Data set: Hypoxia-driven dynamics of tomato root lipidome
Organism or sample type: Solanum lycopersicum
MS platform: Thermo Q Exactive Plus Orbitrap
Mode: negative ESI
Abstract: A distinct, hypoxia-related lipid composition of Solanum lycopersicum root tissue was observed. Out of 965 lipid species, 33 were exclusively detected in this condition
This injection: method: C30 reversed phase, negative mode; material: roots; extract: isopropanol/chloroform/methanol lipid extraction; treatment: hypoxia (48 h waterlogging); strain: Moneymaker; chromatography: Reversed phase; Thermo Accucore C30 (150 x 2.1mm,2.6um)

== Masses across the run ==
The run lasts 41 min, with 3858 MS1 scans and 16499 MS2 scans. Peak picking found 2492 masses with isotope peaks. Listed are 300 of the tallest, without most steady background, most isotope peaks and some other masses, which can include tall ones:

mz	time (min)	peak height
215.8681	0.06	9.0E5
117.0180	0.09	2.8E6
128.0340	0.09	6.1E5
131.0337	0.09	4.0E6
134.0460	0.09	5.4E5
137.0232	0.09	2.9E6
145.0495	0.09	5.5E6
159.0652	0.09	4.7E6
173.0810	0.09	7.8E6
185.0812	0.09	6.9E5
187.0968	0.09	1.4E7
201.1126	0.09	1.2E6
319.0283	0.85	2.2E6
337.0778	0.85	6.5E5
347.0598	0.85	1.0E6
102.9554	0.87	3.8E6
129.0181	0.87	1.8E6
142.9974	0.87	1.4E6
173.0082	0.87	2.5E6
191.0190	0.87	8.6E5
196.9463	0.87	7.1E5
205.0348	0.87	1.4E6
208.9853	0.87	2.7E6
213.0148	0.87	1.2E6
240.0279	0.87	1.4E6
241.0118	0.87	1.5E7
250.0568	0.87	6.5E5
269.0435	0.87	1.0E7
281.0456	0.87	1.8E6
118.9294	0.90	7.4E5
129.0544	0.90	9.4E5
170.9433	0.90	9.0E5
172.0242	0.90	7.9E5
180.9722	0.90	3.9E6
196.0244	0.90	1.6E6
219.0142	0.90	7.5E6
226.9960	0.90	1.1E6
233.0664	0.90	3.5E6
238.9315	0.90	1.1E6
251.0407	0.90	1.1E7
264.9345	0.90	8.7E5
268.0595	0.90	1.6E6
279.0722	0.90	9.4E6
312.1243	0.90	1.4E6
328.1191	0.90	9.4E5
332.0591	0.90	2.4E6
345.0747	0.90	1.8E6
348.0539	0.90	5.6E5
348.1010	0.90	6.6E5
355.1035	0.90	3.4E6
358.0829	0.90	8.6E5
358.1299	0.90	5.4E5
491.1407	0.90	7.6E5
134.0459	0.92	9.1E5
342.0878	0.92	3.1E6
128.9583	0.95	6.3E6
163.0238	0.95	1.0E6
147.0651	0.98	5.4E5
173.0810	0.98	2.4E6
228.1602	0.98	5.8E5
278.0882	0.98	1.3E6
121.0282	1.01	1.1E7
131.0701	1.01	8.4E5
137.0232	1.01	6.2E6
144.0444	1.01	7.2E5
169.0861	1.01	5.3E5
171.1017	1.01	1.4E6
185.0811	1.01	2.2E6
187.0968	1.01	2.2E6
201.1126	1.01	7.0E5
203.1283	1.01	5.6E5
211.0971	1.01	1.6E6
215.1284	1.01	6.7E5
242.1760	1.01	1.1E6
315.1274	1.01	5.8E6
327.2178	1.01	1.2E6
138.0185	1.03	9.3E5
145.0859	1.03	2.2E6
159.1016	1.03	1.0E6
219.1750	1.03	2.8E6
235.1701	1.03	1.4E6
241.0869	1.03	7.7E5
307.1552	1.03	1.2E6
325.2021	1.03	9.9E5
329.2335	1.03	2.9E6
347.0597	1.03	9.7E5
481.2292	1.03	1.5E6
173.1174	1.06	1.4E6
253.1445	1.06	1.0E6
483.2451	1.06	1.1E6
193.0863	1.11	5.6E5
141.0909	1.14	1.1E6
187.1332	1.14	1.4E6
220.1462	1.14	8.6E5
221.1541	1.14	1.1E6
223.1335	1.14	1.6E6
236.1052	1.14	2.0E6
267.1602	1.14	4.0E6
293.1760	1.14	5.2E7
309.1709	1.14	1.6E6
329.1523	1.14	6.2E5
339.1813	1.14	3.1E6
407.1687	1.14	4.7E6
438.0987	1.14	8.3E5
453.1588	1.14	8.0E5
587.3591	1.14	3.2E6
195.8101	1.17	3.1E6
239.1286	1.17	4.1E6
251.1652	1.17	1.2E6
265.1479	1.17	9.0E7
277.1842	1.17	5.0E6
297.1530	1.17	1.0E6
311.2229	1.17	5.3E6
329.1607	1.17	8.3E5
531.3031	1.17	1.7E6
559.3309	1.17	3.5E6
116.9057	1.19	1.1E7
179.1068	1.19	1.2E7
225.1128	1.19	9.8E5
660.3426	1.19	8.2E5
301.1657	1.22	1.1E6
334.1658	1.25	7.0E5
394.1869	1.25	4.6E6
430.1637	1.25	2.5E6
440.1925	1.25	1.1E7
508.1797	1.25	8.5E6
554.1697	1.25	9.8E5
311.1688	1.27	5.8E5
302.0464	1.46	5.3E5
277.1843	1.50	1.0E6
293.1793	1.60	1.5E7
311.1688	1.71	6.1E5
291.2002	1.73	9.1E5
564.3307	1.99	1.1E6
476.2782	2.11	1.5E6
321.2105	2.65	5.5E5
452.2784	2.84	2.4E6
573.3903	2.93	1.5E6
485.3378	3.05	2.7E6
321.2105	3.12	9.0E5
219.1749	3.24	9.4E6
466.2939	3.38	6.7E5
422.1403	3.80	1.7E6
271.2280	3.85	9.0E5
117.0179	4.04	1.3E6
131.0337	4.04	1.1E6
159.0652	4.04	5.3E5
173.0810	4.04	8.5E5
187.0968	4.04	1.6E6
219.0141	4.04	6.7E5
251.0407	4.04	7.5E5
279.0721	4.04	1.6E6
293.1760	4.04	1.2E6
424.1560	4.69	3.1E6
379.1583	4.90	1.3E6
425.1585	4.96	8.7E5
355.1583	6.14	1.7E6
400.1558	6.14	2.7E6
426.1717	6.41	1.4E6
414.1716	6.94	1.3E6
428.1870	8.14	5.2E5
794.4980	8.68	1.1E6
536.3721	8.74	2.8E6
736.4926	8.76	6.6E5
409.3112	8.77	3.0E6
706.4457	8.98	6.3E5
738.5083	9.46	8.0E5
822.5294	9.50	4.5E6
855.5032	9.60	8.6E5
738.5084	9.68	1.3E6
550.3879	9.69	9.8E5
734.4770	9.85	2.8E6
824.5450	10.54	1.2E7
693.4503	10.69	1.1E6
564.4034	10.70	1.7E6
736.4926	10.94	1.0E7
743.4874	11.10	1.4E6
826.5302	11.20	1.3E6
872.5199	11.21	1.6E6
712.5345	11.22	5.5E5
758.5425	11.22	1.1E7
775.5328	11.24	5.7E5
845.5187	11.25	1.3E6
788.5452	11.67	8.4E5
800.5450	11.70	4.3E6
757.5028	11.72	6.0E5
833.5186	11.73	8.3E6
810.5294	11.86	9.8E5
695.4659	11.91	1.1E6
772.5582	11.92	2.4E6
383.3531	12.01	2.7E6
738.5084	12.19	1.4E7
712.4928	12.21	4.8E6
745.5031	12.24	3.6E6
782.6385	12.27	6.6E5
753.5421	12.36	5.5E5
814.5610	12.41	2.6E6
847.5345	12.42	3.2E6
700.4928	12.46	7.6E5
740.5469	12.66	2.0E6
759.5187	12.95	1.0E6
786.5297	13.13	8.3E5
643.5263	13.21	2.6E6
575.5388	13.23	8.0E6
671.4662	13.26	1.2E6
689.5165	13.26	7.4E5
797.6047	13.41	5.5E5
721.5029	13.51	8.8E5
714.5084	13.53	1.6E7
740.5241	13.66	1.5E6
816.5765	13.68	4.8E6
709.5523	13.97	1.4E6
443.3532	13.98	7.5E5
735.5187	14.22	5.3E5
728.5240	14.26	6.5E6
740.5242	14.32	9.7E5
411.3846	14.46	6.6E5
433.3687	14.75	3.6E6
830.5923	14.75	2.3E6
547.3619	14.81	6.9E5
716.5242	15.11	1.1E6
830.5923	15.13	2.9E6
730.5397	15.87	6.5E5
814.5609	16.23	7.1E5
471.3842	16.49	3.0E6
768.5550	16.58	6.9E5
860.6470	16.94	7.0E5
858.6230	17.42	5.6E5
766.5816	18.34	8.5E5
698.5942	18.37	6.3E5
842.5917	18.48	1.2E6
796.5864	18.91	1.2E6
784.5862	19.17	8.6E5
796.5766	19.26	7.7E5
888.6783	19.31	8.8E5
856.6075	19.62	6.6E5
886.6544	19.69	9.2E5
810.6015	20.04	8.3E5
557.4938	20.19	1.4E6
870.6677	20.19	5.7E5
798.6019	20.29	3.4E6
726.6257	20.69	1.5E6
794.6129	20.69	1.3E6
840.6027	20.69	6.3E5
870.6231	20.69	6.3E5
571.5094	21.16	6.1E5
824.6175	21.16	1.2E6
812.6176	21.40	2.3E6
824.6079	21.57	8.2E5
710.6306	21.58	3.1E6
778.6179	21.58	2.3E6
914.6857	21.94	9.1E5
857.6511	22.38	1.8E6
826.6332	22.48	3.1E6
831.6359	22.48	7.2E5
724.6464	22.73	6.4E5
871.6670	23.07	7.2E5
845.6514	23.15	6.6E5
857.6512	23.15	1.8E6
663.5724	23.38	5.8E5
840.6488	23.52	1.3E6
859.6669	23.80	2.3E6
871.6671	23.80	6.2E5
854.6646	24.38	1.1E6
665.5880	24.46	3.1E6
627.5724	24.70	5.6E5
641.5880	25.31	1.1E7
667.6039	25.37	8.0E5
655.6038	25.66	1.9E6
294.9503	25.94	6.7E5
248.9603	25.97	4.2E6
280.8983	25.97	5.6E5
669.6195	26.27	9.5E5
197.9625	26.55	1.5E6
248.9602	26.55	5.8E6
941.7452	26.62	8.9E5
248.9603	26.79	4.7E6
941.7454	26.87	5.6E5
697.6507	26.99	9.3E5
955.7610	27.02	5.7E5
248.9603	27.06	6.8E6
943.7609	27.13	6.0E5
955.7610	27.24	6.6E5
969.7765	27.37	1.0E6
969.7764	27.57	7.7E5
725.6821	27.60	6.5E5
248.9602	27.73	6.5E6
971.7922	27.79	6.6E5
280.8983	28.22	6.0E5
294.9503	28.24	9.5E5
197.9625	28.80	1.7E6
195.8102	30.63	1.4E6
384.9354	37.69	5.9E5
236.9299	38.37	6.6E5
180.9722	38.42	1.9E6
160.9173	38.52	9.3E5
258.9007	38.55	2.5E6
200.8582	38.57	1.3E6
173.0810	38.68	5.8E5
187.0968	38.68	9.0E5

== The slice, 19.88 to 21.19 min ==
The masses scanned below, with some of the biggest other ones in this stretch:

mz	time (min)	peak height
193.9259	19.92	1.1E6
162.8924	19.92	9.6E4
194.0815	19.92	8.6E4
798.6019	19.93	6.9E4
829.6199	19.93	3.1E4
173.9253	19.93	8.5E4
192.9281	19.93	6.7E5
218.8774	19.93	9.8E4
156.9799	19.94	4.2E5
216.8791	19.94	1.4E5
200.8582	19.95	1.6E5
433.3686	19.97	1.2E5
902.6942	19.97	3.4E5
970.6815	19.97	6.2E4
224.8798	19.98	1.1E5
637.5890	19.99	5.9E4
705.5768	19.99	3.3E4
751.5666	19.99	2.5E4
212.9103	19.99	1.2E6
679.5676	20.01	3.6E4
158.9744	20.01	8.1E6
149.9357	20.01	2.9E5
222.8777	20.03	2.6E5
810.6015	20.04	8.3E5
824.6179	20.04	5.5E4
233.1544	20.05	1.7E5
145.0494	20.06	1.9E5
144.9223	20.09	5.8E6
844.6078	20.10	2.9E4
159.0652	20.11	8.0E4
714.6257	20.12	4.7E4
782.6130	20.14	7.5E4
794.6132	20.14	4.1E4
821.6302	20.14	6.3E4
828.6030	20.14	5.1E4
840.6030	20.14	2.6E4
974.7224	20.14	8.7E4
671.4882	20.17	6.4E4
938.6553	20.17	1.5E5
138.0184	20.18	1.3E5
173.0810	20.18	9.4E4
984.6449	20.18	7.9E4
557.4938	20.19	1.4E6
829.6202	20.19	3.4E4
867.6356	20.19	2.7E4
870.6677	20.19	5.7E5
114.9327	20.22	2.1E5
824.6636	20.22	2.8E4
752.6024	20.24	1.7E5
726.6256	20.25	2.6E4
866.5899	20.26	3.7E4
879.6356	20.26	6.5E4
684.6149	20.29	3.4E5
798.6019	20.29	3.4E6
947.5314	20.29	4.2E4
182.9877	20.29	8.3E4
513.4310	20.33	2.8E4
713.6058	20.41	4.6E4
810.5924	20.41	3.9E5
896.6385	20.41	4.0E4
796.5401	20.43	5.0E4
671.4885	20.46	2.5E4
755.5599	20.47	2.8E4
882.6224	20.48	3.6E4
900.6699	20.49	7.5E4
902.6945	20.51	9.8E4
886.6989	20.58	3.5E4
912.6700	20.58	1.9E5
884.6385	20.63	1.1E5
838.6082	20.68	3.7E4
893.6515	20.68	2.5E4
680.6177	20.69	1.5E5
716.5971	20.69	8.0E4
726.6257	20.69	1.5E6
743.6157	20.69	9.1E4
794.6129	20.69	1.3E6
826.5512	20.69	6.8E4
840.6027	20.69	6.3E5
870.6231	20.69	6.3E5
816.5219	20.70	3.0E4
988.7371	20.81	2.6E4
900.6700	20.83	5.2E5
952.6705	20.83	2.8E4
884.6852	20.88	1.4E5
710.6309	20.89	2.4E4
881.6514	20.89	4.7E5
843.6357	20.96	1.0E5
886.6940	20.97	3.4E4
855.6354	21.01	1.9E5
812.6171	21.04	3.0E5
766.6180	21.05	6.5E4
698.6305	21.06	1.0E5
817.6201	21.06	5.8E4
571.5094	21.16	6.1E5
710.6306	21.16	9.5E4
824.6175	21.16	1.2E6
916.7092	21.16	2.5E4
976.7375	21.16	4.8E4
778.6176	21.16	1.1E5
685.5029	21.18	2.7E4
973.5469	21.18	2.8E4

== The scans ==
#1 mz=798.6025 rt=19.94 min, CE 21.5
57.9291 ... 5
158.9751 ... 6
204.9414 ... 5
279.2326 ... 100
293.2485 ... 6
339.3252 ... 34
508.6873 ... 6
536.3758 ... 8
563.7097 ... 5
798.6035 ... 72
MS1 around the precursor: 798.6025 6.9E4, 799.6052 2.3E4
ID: C45H85NO8P-; most likely C45H86NO8P as [M-H]-. No structure assigned. Class: Glycerophospholipids.
Peak formulas, by exact mass: 798.6035 = precursor; 293.2485 = C19H33O2-; 279.2326 = C18H31O2-

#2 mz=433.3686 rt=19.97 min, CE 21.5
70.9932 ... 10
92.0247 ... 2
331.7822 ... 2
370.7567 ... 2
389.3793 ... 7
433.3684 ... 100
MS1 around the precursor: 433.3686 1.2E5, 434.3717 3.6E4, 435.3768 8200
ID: Best ion formula, uncertain: C28H49O3-.

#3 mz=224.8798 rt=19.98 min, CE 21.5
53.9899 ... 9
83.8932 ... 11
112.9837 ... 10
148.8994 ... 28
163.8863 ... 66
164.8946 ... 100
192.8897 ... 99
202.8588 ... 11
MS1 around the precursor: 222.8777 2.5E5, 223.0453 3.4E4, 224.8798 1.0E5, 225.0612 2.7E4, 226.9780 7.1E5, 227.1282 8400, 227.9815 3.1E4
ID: Likely inorganic or metal-containing ion.

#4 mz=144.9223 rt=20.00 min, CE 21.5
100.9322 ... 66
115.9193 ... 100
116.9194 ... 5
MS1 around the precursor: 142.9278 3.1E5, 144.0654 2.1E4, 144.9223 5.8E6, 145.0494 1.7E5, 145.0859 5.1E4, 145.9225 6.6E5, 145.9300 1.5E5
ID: Likely inorganic or metal-containing ion.

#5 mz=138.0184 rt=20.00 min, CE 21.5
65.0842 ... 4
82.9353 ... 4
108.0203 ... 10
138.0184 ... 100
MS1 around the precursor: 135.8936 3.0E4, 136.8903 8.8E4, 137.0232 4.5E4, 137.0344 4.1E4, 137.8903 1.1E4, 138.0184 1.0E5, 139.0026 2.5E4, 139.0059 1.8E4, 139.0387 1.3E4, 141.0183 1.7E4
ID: Likely inorganic or metal-containing ion. This scan alone may not settle the call.

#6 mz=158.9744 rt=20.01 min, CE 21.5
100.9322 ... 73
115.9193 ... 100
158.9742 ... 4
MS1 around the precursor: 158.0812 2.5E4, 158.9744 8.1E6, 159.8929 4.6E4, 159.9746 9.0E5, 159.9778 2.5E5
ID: Likely inorganic or metal-containing ion.

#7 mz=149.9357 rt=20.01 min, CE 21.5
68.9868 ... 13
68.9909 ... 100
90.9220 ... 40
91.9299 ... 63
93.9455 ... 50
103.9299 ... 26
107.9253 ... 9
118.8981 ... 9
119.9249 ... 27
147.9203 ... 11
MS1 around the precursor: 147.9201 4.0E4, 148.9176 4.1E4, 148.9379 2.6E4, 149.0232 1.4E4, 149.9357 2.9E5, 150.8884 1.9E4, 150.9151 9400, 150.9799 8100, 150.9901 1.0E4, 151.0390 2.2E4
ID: Likely inorganic or metal-containing ion.

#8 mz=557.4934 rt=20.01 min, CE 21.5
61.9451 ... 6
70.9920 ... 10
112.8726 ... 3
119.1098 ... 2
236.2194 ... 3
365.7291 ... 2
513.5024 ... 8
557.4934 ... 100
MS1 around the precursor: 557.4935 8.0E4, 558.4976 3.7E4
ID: Best ion formula, uncertain: C37H65O3-. This scan alone may not settle the call.

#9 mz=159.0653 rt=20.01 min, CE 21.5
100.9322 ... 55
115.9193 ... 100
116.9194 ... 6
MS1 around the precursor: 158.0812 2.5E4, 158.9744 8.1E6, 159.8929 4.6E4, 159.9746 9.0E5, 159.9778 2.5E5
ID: Likely inorganic or metal-containing ion. The spectrum may be mixed.

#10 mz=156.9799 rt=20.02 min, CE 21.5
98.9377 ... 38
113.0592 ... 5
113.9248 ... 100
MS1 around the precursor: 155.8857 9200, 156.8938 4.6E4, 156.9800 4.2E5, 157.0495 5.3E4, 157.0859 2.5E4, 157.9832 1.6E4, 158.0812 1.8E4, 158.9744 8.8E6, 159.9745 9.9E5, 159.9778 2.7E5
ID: Likely inorganic or metal-containing ion.

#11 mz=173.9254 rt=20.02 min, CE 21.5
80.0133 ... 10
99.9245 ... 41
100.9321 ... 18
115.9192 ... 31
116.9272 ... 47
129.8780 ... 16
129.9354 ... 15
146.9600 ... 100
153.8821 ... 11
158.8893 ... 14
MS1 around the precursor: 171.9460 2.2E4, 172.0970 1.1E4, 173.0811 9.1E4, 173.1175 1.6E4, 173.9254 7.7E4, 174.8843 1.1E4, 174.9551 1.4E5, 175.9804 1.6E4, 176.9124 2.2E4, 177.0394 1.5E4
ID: Likely inorganic or metal-containing ion.

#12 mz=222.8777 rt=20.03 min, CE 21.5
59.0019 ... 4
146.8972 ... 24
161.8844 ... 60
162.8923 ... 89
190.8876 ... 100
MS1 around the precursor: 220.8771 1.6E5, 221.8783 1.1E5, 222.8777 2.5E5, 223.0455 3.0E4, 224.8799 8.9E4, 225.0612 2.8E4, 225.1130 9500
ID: Likely inorganic or metal-containing ion.

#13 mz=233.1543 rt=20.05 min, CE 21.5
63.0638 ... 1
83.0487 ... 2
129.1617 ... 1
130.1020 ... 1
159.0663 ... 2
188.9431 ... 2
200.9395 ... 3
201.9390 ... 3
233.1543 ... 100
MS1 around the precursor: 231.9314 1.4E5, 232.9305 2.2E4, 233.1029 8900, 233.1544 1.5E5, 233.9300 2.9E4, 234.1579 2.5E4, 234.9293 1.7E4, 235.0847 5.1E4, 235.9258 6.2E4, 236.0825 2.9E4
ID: Likely inorganic or metal-containing ion. This scan alone may not settle the call.

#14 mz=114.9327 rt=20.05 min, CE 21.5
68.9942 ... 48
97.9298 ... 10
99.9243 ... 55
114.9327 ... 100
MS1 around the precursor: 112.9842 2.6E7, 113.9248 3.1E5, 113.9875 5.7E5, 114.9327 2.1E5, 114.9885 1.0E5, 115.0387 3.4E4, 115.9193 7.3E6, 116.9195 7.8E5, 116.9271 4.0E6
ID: Likely inorganic or metal-containing ion. This scan alone may not settle the call.

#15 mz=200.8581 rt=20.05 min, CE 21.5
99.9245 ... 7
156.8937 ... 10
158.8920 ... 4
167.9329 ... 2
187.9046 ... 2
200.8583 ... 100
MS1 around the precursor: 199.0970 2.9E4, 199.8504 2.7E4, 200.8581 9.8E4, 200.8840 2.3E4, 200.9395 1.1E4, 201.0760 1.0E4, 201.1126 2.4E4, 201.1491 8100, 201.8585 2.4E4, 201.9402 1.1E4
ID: Likely inorganic or metal-containing ion.

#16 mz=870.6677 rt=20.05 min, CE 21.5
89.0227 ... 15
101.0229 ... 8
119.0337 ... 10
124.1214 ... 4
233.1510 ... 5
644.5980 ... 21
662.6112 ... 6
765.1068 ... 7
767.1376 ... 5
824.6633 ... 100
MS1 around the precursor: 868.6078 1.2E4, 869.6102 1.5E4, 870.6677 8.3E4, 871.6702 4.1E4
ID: Ion formula C49H92NO11-; adduct and structure open.
Peak formulas, by exact mass: 824.6633 = C48H90NO9- loss of CH2O2; 644.5980 = C42H78NO3-

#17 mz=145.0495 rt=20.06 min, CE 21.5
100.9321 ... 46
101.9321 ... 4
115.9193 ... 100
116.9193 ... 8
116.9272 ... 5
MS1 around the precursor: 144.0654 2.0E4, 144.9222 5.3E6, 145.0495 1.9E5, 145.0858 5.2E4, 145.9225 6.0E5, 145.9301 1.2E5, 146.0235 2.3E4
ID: Likely inorganic or metal-containing ion. The spectrum may be mixed.

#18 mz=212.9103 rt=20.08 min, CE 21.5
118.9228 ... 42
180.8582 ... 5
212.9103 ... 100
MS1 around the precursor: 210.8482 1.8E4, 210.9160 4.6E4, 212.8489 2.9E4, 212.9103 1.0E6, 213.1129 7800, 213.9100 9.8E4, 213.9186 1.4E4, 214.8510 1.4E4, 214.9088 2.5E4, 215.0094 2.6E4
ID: Likely inorganic or metal-containing ion.

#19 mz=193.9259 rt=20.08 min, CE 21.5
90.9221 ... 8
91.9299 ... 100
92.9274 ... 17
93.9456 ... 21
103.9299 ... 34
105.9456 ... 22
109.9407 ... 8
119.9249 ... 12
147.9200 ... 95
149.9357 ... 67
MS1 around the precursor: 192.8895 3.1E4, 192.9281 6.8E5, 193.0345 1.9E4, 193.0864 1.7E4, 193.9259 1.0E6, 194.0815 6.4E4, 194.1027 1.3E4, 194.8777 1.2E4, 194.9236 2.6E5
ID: Likely inorganic or metal-containing ion.

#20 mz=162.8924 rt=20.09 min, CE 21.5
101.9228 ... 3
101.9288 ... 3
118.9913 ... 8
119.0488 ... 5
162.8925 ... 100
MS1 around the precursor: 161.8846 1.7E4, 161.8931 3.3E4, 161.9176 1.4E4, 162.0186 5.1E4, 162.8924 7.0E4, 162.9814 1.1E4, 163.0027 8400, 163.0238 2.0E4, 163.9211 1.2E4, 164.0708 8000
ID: Likely inorganic or metal-containing ion. This scan alone may not settle the call.

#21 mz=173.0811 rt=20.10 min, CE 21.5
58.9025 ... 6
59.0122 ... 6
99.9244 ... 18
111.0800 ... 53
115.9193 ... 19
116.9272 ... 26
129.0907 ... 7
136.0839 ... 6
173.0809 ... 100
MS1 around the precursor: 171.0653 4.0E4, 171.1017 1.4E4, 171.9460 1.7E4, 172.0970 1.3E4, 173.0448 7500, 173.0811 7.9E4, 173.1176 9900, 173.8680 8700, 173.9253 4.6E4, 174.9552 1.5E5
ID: Likely inorganic or metal-containing ion. This scan alone may not settle the call.

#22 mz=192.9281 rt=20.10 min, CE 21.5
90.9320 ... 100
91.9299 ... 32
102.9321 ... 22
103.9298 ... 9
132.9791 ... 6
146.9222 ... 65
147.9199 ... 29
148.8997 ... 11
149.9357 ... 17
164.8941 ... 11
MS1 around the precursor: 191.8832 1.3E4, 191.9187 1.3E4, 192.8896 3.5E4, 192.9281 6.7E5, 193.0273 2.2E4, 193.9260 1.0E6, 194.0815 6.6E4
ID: Likely inorganic or metal-containing ion.

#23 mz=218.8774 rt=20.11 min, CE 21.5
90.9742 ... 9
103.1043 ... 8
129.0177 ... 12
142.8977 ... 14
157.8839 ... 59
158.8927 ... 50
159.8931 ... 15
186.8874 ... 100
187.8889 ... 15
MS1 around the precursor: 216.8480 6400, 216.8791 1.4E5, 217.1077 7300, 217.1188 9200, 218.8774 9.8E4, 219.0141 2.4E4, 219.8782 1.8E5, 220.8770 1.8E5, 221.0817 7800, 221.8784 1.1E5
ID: Likely inorganic or metal-containing ion.

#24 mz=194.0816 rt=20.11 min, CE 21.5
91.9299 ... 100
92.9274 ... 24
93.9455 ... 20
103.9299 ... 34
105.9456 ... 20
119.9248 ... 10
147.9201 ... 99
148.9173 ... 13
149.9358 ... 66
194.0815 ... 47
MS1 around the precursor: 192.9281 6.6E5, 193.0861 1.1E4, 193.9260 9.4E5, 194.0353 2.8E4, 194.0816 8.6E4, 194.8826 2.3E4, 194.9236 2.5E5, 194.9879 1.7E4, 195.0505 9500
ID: Likely inorganic or metal-containing ion. The spectrum may be mixed.

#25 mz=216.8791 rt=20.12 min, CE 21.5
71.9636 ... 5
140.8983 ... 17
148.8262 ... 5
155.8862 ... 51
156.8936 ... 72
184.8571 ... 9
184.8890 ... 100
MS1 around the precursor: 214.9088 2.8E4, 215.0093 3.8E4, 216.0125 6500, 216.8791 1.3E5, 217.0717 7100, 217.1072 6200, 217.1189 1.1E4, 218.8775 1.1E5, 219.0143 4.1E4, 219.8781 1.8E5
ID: Likely inorganic or metal-containing ion.

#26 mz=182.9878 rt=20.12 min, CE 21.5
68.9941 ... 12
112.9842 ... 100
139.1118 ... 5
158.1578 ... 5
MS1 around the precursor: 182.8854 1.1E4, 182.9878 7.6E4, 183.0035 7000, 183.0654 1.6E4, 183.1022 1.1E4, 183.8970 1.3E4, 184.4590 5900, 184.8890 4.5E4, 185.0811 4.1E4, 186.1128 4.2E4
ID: Likely inorganic or metal-containing ion. This scan alone may not settle the call.

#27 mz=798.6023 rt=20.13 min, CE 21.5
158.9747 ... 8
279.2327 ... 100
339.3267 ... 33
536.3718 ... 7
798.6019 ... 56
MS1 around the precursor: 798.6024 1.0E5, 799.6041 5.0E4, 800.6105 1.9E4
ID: Ion formula C45H85NO8P-; adduct and structure open.
Peak formulas, by exact mass: 798.6019 = precursor; 536.3718 = C27H55NO7P-; 339.3267 = C22H43O2-; 279.2327 = C18H31O2-

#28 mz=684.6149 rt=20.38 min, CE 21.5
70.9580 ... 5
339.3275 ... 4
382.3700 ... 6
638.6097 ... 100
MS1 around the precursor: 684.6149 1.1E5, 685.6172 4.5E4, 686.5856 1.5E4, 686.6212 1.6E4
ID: Ion formula C41H82NO6-; adduct and structure open.
Peak formulas, by exact mass: 638.6097 = C40H80NO4- loss of CH2O2; 382.3700 = C24H48NO2-; 339.3275 = C22H43O2-

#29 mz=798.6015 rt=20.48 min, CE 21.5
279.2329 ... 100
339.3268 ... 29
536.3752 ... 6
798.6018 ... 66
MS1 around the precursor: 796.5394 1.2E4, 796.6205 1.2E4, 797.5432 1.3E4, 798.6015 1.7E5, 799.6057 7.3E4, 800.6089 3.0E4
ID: C45H85NO8P-; most likely C45H86NO8P as [M-H]-. No structure assigned. Class: Glycerophospholipids.
Peak formulas, by exact mass: 798.6018 = precursor; 339.3268 = C22H43O2-; 279.2329 = C18H31O2-

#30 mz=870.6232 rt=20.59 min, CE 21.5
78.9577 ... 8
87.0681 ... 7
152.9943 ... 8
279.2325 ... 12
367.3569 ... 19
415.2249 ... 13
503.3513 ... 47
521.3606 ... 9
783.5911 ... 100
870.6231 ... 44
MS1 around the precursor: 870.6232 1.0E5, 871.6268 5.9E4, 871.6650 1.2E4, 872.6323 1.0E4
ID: C48H89NO10P-; most likely C48H90NO10P as [M-H]-. No structure assigned. Class: Glycerophospholipids.
Peak formulas, by exact mass: 870.6231 = precursor; 783.5911 = C45H84O8P- loss of C3H5NO2; 521.3606 = C27H54O7P-; 503.3513 = C27H52O6P-; 415.2249 = C21H36O6P-; 279.2325 = C18H31O2-

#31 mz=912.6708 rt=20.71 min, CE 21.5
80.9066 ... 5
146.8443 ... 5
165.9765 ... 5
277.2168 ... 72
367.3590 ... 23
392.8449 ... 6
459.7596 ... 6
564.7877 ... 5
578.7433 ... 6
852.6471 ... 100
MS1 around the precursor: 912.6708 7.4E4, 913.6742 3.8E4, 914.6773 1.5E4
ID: Lipid: PC 18:3_24:0 (C50H94NO8P, [M+HCOO]-). Double-bond positions are not determined.
Peak formulas, by exact mass: 852.6471 = C49H91NO8P- loss of C2H4O2; 367.3590 = C24H47O2-; 277.2168 = C18H29O2-

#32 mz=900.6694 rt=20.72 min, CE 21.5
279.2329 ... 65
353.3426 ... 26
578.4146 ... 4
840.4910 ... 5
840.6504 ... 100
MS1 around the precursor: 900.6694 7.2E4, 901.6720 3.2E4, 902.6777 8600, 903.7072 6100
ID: phosphatidylcholine; PC 18:2_23:0; C49H94NO8P; [M+HCOO]-. Chain lengths come from the fragments; sn-positions and double-bond positions are open.
Peak formulas, by exact mass: 840.6504 = C48H91NO8P- loss of C2H4O2; 353.3426 = C23H45O2-; 279.2329 = C18H31O2-

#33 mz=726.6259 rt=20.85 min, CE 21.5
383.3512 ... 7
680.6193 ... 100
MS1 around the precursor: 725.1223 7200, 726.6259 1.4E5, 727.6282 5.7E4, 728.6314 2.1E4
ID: Ion formula C43H84NO7-; adduct and structure open.
Peak formulas, by exact mass: 680.6193 = C42H82NO5- loss of CH2O2

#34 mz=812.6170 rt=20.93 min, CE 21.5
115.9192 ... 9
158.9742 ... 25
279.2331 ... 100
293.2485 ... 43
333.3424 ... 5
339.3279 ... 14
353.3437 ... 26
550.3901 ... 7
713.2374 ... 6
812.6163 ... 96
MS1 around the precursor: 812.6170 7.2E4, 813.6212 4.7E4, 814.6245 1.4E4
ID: C46H87NO8P-; most likely C46H88NO8P as [M-H]-. No structure assigned.
Peak formulas, by exact mass: 812.6163 = precursor; 293.2485 = C19H33O2-; 279.2331 = C18H31O2-

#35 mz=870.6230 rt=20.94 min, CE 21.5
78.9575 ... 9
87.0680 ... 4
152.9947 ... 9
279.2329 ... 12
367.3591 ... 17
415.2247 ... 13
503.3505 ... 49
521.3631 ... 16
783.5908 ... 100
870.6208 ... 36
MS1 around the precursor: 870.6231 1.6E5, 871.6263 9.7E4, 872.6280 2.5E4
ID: C48H89NO10P-; most likely C48H90NO10P as [M-H]-. No structure assigned.
Peak formulas, by exact mass: 870.6208 = precursor; 783.5908 = C45H84O8P- loss of C3H5NO2; 521.3631 = C30H52NO4P-•; 503.3505 = C27H52O6P-; 415.2247 = C21H36O6P-; 367.3591 = C24H47O2-; 279.2329 = C18H31O2-

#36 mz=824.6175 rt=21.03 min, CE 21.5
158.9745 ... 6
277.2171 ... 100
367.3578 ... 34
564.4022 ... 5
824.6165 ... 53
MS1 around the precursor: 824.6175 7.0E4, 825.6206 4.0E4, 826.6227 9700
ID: C47H87NO8P-; most likely C47H88NO8P as [M-H]-. No structure assigned. Class: Glycerophospholipids.
Peak formulas, by exact mass: 824.6165 = precursor; 564.4022 = C29H59NO7P-; 367.3578 = C24H47O2-; 277.2171 = C18H29O2-

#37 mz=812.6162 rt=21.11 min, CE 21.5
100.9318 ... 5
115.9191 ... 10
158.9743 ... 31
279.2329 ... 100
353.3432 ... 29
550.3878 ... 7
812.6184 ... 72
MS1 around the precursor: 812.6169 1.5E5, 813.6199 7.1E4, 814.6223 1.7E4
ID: Ion formula C46H87NO8P-; adduct and structure open. Class: Glycerophospholipids.
Peak formulas, by exact mass: 812.6184 = precursor; 550.3878 = C28H57NO7P-; 353.3432 = C23H45O2-; 279.2329 = C18H31O2-

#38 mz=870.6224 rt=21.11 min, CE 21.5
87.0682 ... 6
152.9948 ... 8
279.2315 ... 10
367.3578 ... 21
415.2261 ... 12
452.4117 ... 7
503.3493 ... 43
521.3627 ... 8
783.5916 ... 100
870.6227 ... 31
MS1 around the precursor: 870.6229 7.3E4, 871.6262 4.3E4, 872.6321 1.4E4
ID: Fragments are those of a phosphatidylserine. Mass fits PS 18:2_24:0, C48H90NO10P, as [M-H]-.
Peak formulas, by exact mass: 870.6227 = precursor; 783.5916 = C45H84O8P- loss of C3H5NO2; 521.3627 = C27H54O7P-; 503.3493 = C27H52O6P-; 452.4117 = C28H54NO3-; 415.2261 = C21H36O6P-; 367.3578 = C24H47O2-

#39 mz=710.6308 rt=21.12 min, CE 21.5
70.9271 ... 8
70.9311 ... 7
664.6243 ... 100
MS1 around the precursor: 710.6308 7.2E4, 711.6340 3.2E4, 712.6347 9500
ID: Ion formula C43H84NO6-; adduct and structure open.
Peak formulas, by exact mass: 664.6243 = C42H82NO4- loss of CH2O2

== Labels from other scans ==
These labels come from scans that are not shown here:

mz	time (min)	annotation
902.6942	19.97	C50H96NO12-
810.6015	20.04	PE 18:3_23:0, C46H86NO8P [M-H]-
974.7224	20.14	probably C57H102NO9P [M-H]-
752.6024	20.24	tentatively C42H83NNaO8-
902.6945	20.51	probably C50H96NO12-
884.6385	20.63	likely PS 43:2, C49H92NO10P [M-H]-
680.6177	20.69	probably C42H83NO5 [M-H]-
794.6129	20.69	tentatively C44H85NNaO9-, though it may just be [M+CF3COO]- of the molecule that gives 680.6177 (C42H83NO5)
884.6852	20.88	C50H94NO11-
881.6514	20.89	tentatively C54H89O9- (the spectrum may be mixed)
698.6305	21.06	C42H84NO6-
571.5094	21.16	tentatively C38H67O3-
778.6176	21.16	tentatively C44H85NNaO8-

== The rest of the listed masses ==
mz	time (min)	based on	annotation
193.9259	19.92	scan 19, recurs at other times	probably an inorganic or metal-containing ion (perhaps background, or a peak's tail)
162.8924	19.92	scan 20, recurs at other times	probably an inorganic or metal-containing ion (perhaps background, or a peak's tail)
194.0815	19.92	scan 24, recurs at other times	probably an inorganic or metal-containing ion (perhaps background, or a peak's tail)
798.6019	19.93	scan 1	probably C45H86NO8P [M-H]-
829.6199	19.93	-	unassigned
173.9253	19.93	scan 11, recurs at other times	probably an inorganic or metal-containing ion (perhaps background, or a peak's tail)
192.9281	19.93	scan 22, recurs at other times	probably an inorganic or metal-containing ion (perhaps background, or a peak's tail)
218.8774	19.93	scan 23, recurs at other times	probably an inorganic or metal-containing ion (perhaps background, or a peak's tail)
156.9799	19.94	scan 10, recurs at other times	probably an inorganic or metal-containing ion (perhaps background, or a peak's tail)
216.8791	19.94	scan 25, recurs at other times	probably an inorganic or metal-containing ion (perhaps background, or a peak's tail)
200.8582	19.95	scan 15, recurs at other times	probably an inorganic or metal-containing ion (perhaps background, or a peak's tail)
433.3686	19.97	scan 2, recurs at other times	tentatively C28H49O3- (perhaps background, or a peak's tail)
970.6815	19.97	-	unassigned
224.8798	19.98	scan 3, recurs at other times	probably an inorganic or metal-containing ion (perhaps background, or a peak's tail)
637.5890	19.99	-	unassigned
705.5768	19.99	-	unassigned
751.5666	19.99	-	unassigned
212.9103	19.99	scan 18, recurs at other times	probably an inorganic or metal-containing ion (perhaps background, or a peak's tail)
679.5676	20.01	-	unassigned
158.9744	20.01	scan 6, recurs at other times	probably an inorganic or metal-containing ion (perhaps background, or a peak's tail)
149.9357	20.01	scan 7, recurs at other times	probably an inorganic or metal-containing ion (perhaps background, or a peak's tail)
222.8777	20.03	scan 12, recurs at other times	probably an inorganic or metal-containing ion (perhaps background, or a peak's tail)
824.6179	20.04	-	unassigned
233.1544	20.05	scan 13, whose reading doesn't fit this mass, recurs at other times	unassigned (perhaps background, or a peak's tail)
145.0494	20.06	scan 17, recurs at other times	probably an inorganic or metal-containing ion (perhaps background, or a peak's tail)
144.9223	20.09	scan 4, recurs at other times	probably an inorganic or metal-containing ion (perhaps background, or a peak's tail)
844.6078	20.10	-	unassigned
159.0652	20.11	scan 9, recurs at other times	probably an inorganic or metal-containing ion (perhaps background, or a peak's tail)
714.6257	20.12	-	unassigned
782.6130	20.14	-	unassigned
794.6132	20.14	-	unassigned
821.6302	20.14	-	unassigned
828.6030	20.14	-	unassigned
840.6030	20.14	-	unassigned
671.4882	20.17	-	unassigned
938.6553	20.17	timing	probably [M+HCOO+HCOONa]- of the molecule that gives 870.6677 (C48H91NO9)
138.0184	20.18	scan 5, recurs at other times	probably an inorganic or metal-containing ion (perhaps background, or a peak's tail)
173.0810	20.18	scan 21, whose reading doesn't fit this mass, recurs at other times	unassigned (perhaps background, or a peak's tail)
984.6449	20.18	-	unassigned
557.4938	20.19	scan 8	tentatively C37H65O3-
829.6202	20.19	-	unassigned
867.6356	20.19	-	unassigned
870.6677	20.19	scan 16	C49H92NO11-, which with 824.6636 and 938.6553 fits [M+HCOO]- of C48H91NO9
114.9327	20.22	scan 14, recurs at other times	probably an inorganic or metal-containing ion (perhaps background, or a peak's tail)
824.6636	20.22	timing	probably [M-H]- of the molecule that gives 870.6677 (C48H91NO9)
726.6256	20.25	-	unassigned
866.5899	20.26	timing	probably [M-H+HCOONa]- of the molecule that gives 798.6019 (C45H86NO8P)
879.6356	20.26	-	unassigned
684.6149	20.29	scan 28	C41H82NO6-
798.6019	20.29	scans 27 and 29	probably C45H86NO8P [M-H]-
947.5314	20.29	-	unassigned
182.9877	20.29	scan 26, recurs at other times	probably an inorganic or metal-containing ion (perhaps background, or a peak's tail)
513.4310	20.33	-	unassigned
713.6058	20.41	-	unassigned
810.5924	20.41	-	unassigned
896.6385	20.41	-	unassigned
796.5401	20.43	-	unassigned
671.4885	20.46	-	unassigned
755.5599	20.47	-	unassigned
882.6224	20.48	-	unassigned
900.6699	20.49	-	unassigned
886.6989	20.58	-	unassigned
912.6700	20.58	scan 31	PC 18:3_24:0, C50H94NO8P [M+HCOO]-
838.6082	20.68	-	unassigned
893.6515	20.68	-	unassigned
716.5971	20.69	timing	probably [M+Cl]- of the molecule that gives 680.6177 (C42H83NO5)
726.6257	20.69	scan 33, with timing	probably [M+HCOO]- of the molecule that gives 680.6177 (C42H83NO5)
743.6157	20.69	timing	probably [M+NO3]- of the molecule that gives 680.6177 (C42H83NO5)
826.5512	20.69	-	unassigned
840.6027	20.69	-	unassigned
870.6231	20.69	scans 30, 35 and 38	PS 18:2_24:0, C48H90NO10P [M-H]-
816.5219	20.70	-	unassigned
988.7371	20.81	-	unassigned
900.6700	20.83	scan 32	PC 18:2_23:0, C49H94NO8P [M+HCOO]-
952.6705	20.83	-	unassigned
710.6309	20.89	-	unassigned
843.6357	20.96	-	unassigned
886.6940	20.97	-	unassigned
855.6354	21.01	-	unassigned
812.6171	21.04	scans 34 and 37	probably C46H88NO8P [M-H]-
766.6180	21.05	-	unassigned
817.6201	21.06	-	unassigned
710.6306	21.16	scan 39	C43H84NO6-
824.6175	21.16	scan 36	probably C47H88NO8P [M-H]-
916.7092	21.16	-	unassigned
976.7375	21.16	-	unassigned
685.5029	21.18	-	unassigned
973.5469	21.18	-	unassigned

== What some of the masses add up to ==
- At 20.19 min, 3 masses probably come from one molecule, C48H91NO9: 870.6677 [M+HCOO]-, 824.6636 [M-H]- and 938.6553 [M+HCOO+HCOONa]-.
- At 20.29 min, 2 masses probably come from one molecule, C45H86NO8P: 798.6019 [M-H]- and 866.5899 [M-H+HCOONa]-.
- At 20.69 min, 4 masses probably come from one molecule, C42H83NO5: 680.6177 [M-H]-, 726.6257 [M+HCOO]-, 716.5971 [M+Cl]- and 743.6157 [M+NO3]-.